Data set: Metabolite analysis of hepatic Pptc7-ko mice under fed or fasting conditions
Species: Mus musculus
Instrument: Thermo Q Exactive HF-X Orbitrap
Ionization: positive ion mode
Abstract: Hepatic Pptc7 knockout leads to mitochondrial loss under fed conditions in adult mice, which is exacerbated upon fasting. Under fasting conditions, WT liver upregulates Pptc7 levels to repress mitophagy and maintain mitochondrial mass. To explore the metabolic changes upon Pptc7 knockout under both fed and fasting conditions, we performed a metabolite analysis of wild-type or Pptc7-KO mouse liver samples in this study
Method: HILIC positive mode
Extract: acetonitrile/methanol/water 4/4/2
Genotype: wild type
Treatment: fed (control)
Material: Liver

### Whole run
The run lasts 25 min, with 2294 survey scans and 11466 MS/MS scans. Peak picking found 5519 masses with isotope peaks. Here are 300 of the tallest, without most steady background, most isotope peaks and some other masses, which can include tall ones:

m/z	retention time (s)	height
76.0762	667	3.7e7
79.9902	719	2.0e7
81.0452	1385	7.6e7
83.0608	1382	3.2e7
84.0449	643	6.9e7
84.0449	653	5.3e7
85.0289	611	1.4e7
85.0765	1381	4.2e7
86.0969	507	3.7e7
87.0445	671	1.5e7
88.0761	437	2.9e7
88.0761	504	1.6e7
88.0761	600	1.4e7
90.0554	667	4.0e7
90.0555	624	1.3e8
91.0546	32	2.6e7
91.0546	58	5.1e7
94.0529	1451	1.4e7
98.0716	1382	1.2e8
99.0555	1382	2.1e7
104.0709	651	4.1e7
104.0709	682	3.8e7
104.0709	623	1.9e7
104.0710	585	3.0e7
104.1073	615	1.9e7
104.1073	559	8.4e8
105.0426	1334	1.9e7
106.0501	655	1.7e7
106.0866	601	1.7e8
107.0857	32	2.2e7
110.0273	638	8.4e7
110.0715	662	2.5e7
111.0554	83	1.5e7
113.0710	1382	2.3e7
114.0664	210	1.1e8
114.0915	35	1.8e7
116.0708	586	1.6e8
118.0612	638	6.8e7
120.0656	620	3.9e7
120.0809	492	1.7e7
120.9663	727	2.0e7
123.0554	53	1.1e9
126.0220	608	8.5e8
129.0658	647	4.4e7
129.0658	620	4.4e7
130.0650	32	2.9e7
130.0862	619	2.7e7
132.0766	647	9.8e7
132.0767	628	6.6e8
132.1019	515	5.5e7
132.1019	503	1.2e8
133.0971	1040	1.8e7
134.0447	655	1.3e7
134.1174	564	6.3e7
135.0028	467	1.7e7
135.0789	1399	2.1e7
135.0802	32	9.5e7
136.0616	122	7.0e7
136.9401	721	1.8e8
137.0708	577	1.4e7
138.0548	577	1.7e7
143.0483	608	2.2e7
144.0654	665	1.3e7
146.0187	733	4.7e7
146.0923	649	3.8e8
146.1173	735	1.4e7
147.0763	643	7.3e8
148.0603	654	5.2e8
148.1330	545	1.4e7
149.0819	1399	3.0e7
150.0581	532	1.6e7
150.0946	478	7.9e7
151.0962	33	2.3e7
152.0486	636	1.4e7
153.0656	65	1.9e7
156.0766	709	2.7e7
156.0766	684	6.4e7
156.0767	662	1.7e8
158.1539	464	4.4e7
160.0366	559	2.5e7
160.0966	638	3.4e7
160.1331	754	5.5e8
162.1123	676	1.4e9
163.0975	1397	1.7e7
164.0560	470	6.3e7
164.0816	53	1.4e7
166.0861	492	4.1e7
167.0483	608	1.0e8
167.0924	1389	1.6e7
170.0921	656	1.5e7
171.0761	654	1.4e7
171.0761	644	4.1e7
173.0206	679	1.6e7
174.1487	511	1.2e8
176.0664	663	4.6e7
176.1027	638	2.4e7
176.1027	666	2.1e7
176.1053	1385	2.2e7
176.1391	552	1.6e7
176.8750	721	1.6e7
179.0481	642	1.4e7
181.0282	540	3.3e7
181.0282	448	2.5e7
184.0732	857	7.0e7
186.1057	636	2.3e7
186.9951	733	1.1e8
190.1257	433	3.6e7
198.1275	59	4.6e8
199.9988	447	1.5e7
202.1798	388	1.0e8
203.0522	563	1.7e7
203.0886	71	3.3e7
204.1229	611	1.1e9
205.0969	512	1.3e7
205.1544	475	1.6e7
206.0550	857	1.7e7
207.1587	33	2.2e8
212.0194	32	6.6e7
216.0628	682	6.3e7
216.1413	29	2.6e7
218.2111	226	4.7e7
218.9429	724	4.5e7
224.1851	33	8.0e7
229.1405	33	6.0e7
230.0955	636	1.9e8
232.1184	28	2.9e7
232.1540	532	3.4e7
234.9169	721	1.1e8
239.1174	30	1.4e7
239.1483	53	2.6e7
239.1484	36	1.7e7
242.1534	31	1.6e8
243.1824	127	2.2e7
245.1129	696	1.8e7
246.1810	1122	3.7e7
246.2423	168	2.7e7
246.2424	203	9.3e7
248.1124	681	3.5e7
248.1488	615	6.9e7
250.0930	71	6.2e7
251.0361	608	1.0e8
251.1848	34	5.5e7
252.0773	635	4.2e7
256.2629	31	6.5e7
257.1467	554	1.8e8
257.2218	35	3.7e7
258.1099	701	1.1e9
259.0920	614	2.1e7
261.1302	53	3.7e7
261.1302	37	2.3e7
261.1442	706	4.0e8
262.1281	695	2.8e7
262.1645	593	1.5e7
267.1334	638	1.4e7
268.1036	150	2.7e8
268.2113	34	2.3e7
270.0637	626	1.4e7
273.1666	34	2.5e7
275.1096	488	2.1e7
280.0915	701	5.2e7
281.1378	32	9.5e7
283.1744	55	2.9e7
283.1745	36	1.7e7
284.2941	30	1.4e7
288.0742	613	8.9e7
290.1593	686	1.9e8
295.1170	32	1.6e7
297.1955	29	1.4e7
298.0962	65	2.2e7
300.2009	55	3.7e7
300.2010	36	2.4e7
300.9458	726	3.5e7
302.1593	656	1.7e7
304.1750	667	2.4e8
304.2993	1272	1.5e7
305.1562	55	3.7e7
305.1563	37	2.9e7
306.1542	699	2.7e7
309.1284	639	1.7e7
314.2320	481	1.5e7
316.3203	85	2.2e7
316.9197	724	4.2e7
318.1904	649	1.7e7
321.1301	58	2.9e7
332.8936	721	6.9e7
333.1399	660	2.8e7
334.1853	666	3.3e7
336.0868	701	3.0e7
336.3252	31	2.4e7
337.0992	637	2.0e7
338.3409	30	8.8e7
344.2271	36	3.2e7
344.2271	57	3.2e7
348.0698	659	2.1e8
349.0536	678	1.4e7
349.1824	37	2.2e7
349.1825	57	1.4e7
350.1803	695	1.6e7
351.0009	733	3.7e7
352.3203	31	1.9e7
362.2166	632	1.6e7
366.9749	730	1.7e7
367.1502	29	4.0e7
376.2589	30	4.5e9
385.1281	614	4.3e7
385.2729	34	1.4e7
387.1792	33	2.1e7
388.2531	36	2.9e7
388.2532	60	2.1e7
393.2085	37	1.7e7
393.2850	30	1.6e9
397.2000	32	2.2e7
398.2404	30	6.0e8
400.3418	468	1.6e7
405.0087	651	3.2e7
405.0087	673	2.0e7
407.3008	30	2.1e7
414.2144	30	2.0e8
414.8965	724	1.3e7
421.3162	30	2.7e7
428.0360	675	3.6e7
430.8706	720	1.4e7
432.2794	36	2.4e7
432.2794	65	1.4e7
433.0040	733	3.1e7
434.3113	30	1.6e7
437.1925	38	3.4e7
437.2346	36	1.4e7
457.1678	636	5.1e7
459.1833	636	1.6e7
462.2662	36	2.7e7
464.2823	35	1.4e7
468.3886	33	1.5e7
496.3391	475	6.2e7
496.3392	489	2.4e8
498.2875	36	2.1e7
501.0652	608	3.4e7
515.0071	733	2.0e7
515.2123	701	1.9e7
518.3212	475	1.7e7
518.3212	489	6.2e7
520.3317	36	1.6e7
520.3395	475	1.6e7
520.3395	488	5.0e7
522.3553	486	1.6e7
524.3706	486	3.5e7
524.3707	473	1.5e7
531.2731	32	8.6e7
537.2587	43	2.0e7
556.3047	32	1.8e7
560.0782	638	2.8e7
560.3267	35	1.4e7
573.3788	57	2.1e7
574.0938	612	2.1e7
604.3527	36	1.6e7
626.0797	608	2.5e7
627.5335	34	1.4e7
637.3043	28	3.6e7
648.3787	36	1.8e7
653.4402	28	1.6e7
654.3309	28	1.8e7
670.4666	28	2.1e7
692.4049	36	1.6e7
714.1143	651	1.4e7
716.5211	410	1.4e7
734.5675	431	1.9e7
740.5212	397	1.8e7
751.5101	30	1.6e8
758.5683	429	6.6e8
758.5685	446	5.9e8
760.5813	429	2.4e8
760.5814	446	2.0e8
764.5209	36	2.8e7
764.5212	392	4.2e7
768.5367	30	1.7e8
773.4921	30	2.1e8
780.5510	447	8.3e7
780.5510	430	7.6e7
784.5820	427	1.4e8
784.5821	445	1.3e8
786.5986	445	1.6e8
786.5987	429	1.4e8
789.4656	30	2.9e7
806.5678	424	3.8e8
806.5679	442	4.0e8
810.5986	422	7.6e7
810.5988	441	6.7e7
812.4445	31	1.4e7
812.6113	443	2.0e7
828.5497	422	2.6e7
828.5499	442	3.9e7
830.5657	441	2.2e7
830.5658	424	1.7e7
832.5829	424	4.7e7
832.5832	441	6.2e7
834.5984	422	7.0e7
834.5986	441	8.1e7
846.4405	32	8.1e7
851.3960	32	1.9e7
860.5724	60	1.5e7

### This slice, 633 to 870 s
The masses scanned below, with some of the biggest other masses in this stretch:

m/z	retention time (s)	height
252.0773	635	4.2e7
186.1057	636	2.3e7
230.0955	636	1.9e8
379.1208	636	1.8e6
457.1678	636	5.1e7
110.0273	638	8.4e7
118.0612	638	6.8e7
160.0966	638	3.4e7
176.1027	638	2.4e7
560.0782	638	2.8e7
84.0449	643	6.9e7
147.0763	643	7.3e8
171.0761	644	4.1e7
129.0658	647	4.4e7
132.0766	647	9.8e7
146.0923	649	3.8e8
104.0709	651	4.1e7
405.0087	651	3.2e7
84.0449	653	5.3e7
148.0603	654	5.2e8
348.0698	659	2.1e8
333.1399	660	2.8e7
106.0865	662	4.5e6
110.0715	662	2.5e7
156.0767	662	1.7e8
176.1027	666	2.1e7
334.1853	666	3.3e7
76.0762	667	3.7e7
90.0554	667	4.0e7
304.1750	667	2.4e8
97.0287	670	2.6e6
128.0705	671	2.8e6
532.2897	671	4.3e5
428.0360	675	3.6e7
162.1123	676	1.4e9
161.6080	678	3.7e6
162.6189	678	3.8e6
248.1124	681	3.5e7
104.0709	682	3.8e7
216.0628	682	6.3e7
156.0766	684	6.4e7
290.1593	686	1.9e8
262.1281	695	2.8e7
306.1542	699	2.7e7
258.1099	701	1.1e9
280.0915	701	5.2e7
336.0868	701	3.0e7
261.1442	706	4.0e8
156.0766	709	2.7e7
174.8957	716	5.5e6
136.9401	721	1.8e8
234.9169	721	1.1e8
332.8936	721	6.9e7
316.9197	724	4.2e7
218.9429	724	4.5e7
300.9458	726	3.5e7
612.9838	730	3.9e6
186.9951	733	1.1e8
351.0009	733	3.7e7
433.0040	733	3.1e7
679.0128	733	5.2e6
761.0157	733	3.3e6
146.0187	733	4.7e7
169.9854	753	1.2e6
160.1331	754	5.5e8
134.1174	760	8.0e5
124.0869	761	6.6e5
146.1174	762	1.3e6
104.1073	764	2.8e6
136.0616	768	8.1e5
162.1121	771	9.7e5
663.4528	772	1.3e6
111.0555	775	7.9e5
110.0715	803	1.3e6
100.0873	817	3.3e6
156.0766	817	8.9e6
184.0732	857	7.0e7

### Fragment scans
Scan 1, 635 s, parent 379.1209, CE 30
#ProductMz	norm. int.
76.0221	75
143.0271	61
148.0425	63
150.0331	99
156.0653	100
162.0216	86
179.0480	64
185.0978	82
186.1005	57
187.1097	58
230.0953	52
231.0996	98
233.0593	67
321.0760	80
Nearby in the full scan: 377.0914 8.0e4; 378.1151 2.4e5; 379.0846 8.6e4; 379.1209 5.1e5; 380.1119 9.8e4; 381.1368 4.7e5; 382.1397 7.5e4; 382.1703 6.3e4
By mass alone: 156.0653 C7H10NO3+.

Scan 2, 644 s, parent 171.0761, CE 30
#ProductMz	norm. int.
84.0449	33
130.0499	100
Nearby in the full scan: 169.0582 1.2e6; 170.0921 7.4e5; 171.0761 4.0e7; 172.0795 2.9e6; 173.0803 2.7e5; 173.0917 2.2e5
Ion formula C7H11N2O3+; adduct and structure open.
Assigned peaks: 84.0449: C4H6NO+ (C3H5NO2 lost) | 130.0499: C5H8NO3+ (C2H3N lost)

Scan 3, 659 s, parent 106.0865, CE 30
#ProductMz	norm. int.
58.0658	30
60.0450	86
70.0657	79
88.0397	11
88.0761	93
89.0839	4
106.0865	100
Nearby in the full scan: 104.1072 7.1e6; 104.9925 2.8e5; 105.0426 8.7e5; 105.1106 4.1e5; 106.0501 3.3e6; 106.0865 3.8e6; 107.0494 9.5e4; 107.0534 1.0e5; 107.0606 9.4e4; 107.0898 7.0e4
Likely Diethanolamine, OCCNCCO or a close isomer (C4H11NO2, [M+H]+).
Assigned peaks: 58.0658: C3H8N+ (CH4O2 lost) | 60.0450: C2H6NO+ (C2H6O lost) | 70.0657: C4H8N+ (2 H2O lost) | 88.0761: C4H10NO+ (H2O lost) | 106.0865: C4H12NO2+ precursor
Possible structures for C4H11NO2 [M+H]+ (probability): Diethanolamine, OCCNCCO 44% | not listed 56%

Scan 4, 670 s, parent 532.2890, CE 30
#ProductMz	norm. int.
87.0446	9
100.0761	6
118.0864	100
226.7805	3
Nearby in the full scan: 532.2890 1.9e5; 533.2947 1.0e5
By mass alone: 118.0864 C5H12NO2+, 100.0761 C5H10NO+, 87.0446 C4H7O2+. Ranked ion formulas (unconfirmed): C29H42NO8+ 0.50.

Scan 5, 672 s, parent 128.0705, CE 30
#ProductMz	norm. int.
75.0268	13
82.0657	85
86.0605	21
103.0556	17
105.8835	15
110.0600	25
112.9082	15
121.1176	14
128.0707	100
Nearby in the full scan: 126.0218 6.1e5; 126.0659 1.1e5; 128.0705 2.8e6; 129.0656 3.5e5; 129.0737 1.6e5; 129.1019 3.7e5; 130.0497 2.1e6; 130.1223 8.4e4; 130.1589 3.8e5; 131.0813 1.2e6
Ion formula C6H10NO2+; adduct and structure open. A better scan would help confirm this.
Assigned peaks: 82.0657: C5H8N+ (CH2O2 lost) | 86.0605: C4H8NO+ (C2H2O lost) | 110.0600: C6H8NO+ (H2O lost) | 128.0707: C6H10NO2+ precursor
Possible structures for C6H9NO2 [M+H]+ (probability): 2,3,4,5-tetrahydropyridine-2-carboxylic acid, O=C(O)C1CCCC=N1 11% | 4-Methylene-proline, C=C1CNC(C(=O)O)C1 10% | Baikiain, O=C(O)C1CC=CCN1 4% | not listed 75%

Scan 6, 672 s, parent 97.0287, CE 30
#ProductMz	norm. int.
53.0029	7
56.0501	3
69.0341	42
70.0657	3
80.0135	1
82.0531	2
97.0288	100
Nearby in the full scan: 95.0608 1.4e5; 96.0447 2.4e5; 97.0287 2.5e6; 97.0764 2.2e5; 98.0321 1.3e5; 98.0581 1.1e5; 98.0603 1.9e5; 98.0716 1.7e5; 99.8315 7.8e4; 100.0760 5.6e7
Neutral losses: CO to 69.0341.

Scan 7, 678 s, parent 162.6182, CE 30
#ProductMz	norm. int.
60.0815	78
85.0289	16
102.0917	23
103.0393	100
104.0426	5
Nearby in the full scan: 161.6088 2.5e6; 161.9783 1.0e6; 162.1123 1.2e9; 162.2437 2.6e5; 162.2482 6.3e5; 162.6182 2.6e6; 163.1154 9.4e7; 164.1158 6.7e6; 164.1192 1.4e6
No annotation. The spectrum may be mixed.

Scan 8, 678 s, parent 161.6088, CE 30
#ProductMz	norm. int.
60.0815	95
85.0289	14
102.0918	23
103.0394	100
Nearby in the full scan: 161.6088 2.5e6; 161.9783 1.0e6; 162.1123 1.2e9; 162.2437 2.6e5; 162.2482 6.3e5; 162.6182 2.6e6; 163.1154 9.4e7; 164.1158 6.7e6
Unassigned.

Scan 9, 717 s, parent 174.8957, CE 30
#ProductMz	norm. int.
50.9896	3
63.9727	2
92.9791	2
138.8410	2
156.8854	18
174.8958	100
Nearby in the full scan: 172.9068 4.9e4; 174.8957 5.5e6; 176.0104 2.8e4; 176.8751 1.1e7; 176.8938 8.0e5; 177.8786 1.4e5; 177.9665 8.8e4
Reads as inorganic or metal-containing ion.

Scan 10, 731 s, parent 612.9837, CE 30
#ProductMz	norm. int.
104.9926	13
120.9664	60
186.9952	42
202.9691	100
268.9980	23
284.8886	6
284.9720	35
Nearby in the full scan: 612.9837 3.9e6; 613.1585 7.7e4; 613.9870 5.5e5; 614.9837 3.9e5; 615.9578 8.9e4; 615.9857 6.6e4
Reads as inorganic or metal-containing ion.

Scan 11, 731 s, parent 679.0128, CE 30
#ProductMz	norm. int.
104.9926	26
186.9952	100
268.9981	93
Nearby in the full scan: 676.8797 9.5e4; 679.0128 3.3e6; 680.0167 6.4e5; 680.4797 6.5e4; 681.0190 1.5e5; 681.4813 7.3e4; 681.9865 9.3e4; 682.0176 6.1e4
Ranked ion formulas (unconfirmed): C21H21N4O16P2S+ 0.12.

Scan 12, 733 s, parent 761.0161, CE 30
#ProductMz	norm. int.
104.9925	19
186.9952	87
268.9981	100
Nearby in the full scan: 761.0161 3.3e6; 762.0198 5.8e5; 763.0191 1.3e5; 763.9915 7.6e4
Probably not a sample metabolite as such: salt cluster ion, C18H27O18Na10+.

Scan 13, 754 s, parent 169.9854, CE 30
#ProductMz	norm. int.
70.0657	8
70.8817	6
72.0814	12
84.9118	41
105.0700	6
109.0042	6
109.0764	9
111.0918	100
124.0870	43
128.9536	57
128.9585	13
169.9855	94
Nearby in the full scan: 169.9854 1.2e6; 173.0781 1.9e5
Unassigned.

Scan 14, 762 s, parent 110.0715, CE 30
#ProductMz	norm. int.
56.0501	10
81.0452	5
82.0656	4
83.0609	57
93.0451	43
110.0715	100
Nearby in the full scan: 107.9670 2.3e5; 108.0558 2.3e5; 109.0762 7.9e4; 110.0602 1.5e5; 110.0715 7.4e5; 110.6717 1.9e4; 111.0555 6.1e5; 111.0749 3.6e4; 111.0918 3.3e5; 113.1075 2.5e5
Ion formula C5H8N3+; adduct and structure open. Possibly formed in the source.
Assigned peaks: 56.0501: C3H6N+ (C2H2N2 lost) | 81.0452: C4H5N2+ (CH3N lost) | 83.0609: C4H7N2+ (HCN lost) | 93.0451: C5H5N2+ (NH3 lost) | 110.0715: C5H8N3+ precursor

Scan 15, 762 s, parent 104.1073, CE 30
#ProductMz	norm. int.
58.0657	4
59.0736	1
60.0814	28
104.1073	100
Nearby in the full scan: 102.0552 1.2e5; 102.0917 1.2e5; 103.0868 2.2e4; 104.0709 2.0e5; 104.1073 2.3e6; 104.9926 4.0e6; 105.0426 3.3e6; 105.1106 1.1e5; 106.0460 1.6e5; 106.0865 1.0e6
Choline, C[N+](C)(C)CCO; C5H14NO, [M]+. No standard was run.
Assigned peaks: 58.0657: C3H8N+ dimethyliminium | 60.0814: C3H10N+ protonated trimethylamine | 104.1073: C5H14NO+ precursor
Possible structures for C5H14NO [M]+ (probability): Choline, C[N+](C)(C)CCO 93% | not listed 7%

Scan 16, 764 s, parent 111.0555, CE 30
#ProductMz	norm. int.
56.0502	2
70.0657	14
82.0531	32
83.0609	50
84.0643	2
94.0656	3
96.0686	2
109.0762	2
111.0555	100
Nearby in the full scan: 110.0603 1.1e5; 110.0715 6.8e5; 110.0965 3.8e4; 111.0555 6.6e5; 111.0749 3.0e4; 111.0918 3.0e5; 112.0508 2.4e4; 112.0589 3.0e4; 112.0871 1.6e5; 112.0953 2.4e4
C5H7N2O+; most likely C5H6N2O as [M+H]+. No structure assigned. Class: Azoles.
Assigned peaks: 83.0609: C4H7N2+ (CO lost) | 111.0555: C5H7N2O+ precursor
Possible structures for C5H6N2O [M+H]+ (probability): Imidazole-4-acetaldehyde, O=CCc1c[nH]cn1 47% | not listed 53%

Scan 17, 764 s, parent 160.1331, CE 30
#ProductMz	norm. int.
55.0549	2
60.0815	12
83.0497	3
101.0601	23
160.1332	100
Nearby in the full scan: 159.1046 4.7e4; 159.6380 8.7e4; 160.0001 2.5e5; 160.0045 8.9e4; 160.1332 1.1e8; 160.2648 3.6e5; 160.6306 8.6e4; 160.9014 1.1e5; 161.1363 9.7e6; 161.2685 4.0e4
Ion formula C8H18NO2+; adduct and structure open.
Assigned peaks: 55.0549: C4H7+ | 60.0815: C3H10N+ | 83.0497: C5H7O+ | 101.0601: C5H9O2+ (C3H9N lost) | 160.1332: C8H18NO2+ precursor

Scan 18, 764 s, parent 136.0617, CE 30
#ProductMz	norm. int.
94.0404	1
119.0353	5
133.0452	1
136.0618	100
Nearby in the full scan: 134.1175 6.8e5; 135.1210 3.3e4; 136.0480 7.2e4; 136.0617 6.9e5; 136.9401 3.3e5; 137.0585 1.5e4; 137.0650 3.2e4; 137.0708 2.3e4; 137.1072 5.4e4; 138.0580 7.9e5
Ion formula C5H6N5+; adduct and structure open.
Assigned peaks: 94.0404: C4H4N3+ (CH2N2 lost) | 119.0353: C5H3N4+ (NH3 lost) | 136.0618: C5H6N5+ precursor

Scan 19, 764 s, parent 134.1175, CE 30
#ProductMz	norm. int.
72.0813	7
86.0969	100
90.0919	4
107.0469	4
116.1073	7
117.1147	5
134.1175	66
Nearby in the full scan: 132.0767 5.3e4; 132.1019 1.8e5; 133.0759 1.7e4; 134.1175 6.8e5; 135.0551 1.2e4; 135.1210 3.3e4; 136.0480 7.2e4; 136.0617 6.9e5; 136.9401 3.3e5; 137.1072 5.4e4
Ion formula C6H16NO2+; adduct and structure open.
Assigned peaks: 72.0813: C4H10N+ (C2H6O2 lost) | 86.0969: C5H12N+ (CH4O2 lost) | 116.1073: C6H14NO+ (H2O lost) | 134.1175: C6H16NO2+ precursor

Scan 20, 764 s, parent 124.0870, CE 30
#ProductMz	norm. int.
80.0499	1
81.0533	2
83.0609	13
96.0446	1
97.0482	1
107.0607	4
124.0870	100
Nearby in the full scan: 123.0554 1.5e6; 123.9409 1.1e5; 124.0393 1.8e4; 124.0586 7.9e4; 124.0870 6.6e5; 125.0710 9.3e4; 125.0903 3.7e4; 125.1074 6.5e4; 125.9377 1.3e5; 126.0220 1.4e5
Ion formula C6H10N3+; adduct and structure open.
Assigned peaks: 80.0499: C5H6N+ (CH4N2 lost) | 83.0609: C4H7N2+ (C2H3N lost) | 107.0607: C6H7N2+ (NH3 lost) | 124.0870: C6H10N3+ precursor

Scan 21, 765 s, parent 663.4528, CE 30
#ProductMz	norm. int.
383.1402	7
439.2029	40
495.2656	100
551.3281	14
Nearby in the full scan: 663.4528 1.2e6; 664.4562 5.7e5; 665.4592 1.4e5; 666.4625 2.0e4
Neutral formula C42H63O4P ([M+H]+); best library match Tris(2,4-di-tert-butylphenyl)phosphate, SMILES CC(C)(C)c1ccc(OP(=O)(Oc2ccc(C(C)(C)C)cc2C(C)(C)C)Oc2ccc(C(C)(C)C)cc2C(C)(C)C)c(C(C)(C)C)c1.
Assigned peaks: 383.1402: C22H24O4P+ | 439.2029: C26H32O4P+ | 495.2656: C30H40O4P+ | 551.3281: C34H48O4P+

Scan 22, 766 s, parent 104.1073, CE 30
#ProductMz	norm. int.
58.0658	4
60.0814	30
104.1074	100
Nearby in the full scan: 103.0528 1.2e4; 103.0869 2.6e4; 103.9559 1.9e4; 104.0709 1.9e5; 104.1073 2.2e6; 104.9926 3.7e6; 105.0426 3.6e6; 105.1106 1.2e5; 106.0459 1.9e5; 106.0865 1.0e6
Choline, C[N+](C)(C)CCO; C5H14NO, [M]+. No standard was run. Class: Organonitrogen compounds.
Assigned peaks: 58.0658: C3H8N+ dimethyliminium | 60.0814: C3H10N+ protonated trimethylamine | 104.1074: C5H14NO+ precursor
Possible structures for C5H14NO [M]+ (probability): Choline, C[N+](C)(C)CCO 93% | not listed 7%

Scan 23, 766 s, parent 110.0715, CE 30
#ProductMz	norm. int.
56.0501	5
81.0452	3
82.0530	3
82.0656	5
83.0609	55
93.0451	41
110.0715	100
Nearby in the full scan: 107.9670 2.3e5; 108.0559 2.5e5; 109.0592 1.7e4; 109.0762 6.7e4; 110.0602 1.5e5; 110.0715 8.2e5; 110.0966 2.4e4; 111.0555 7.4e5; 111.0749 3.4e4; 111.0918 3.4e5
Ion formula C5H8N3+; adduct and structure open. Possibly formed in the source.
Assigned peaks: 56.0501: C3H6N+ (C2H2N2 lost) | 81.0452: C4H5N2+ (CH3N lost) | 83.0609: C4H7N2+ (HCN lost) | 93.0451: C5H5N2+ (NH3 lost) | 110.0715: C5H8N3+ precursor

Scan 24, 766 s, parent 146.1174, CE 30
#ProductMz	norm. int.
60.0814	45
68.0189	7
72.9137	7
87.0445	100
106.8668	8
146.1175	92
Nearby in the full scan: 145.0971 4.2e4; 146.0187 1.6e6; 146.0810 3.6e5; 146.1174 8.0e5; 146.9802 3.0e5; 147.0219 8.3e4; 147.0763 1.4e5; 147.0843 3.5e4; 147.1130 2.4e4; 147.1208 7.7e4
Ion formula C7H16NO2+; adduct and structure open.
Assigned peaks: 60.0814: C3H10N+ (C4H6O2 lost) | 87.0445: C4H7O2+ (C3H9N lost) | 146.1175: C7H16NO2+ precursor

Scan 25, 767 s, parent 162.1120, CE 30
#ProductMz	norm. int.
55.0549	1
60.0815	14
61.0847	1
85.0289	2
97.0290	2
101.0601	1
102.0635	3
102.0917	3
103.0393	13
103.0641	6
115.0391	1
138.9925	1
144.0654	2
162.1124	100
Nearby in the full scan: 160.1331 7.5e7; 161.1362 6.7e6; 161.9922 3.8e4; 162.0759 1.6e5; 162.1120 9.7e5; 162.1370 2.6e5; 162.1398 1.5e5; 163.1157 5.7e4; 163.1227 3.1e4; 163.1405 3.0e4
Ion formula C7H16NO3+; adduct and structure open.
Assigned peaks: 55.0549: C4H7+ | 60.0815: C3H10N+ | 85.0289: C4H5O2+ | 101.0601: C5H9O2+ (C2H7NO lost) | 102.0917: C5H12NO+ (C2H4O2 lost) | 103.0393: C4H7O3+ (C3H9N lost) | 162.1124: C7H16NO3+ precursor

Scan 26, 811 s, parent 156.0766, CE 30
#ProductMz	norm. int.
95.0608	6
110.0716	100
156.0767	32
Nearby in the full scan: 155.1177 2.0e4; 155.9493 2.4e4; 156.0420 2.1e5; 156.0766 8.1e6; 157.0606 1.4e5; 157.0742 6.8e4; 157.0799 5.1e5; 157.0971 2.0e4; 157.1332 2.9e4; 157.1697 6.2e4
Likely histidine, NC(Cc1c[nH]cn1)C(=O)O (C6H9N3O2, [M+H]+).
Assigned peaks: 95.0608: C5H7N2+ (CH3NO2 lost) | 110.0716: C5H8N3+ histidine immonium | 156.0767: C6H10N3O2+ precursor
Possible structures for C6H9N3O2 [M+H]+ (probability): histidine, NC(Cc1c[nH]cn1)C(=O)O 73% | not listed 27%

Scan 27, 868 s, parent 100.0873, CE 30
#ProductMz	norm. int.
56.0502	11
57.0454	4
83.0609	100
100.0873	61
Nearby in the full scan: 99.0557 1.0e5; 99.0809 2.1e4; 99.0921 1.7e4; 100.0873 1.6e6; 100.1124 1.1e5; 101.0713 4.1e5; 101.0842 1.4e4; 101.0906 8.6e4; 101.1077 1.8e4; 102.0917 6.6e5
Neutral losses: NH3 to 83.0609. By mass alone: 83.0609 C4H7N2+.

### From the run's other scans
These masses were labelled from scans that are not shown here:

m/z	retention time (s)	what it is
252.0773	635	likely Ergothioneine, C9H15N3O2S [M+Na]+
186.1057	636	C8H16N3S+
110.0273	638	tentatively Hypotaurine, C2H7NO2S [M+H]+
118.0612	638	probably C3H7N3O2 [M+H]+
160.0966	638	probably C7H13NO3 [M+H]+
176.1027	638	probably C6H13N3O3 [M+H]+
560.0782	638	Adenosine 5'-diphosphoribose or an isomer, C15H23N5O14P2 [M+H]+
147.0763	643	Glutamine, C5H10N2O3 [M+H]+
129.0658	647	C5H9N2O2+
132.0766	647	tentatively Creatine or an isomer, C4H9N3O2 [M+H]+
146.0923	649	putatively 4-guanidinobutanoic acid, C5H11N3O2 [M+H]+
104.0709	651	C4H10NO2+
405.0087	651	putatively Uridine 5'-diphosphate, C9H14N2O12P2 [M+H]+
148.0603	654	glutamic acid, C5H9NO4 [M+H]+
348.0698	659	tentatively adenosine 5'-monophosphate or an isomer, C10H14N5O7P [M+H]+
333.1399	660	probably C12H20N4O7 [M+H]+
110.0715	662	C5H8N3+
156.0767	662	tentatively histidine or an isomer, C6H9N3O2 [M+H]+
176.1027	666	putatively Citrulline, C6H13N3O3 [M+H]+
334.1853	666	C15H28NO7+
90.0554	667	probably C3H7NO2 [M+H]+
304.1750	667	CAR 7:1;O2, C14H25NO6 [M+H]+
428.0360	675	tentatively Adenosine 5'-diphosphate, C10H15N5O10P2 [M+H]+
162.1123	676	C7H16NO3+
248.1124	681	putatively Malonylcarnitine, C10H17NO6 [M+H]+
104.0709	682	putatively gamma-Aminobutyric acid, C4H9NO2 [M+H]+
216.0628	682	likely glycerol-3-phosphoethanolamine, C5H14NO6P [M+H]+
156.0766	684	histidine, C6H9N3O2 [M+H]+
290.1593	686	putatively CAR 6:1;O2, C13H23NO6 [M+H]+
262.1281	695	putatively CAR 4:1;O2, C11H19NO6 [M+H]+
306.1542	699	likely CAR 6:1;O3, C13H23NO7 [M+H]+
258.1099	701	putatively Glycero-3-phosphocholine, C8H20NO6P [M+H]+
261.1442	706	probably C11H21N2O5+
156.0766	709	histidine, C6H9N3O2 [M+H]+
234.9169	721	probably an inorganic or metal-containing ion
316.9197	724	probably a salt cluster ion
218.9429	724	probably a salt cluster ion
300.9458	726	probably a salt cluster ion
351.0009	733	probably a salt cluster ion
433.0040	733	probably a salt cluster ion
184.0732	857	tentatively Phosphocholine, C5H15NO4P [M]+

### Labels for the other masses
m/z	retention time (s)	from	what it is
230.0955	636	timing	probably [M+H]+ of the molecule that gives 252.0773 (likely Ergothioneine)
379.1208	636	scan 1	unknown
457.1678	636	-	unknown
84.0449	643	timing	probably an in-source fragment of the molecule that gives 171.0761 (C7H11N2O3+)
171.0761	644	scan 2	C7H11N2O3+
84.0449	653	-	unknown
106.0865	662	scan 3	likely Diethanolamine or an isomer, C4H11NO2 [M+H]+, usually a lab contaminant
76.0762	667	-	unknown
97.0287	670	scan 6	unknown
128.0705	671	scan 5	probably C6H10NO2+
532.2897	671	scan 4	unknown
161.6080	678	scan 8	unknown
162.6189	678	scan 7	unknown
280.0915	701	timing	probably [M+Na]+ of the molecule that gives 258.1099 (putatively Glycero-3-phosphocholine)
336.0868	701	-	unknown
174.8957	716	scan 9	probably an inorganic or metal-containing ion
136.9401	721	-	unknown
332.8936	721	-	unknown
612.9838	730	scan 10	probably an inorganic or metal-containing ion
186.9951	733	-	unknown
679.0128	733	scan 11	unknown
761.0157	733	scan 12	probably a salt cluster ion
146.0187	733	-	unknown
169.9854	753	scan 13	unknown
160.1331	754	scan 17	C8H18NO2+
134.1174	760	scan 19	C6H16NO2+
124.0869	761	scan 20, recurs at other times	C6H10N3+ (perhaps background, or a peak's tail)
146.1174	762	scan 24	C7H16NO2+
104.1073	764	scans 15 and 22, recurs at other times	Choline, C5H14NO [M]+ (perhaps background, or a peak's tail)
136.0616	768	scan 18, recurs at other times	C5H6N5+ (perhaps background, or a peak's tail)
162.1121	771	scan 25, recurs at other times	C7H16NO3+ (perhaps background, or a peak's tail)
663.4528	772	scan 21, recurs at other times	putatively Tris(2,4-di-tert-butylphenyl)phosphate, C42H63O4P [M+H]+, usually a lab contaminant (perhaps background, or a peak's tail)
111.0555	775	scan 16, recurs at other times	probably C5H6N2O [M+H]+ (perhaps background, or a peak's tail)
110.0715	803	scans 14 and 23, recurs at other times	C5H8N3+ (perhaps background, or a peak's tail)
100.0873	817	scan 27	unknown
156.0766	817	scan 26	likely histidine, C6H9N3O2 [M+H]+

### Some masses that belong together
- At 635 s, 2 masses probably come from one molecule, likely Ergothioneine (C9H15N3O2S): 252.0773 [M+Na]+ and 230.0955 [M+H]+.
- At 701 s, 2 masses probably come from one molecule, putatively Glycero-3-phosphocholine (C8H20NO6P): 258.1099 [M+H]+ and 280.0915 [M+Na]+.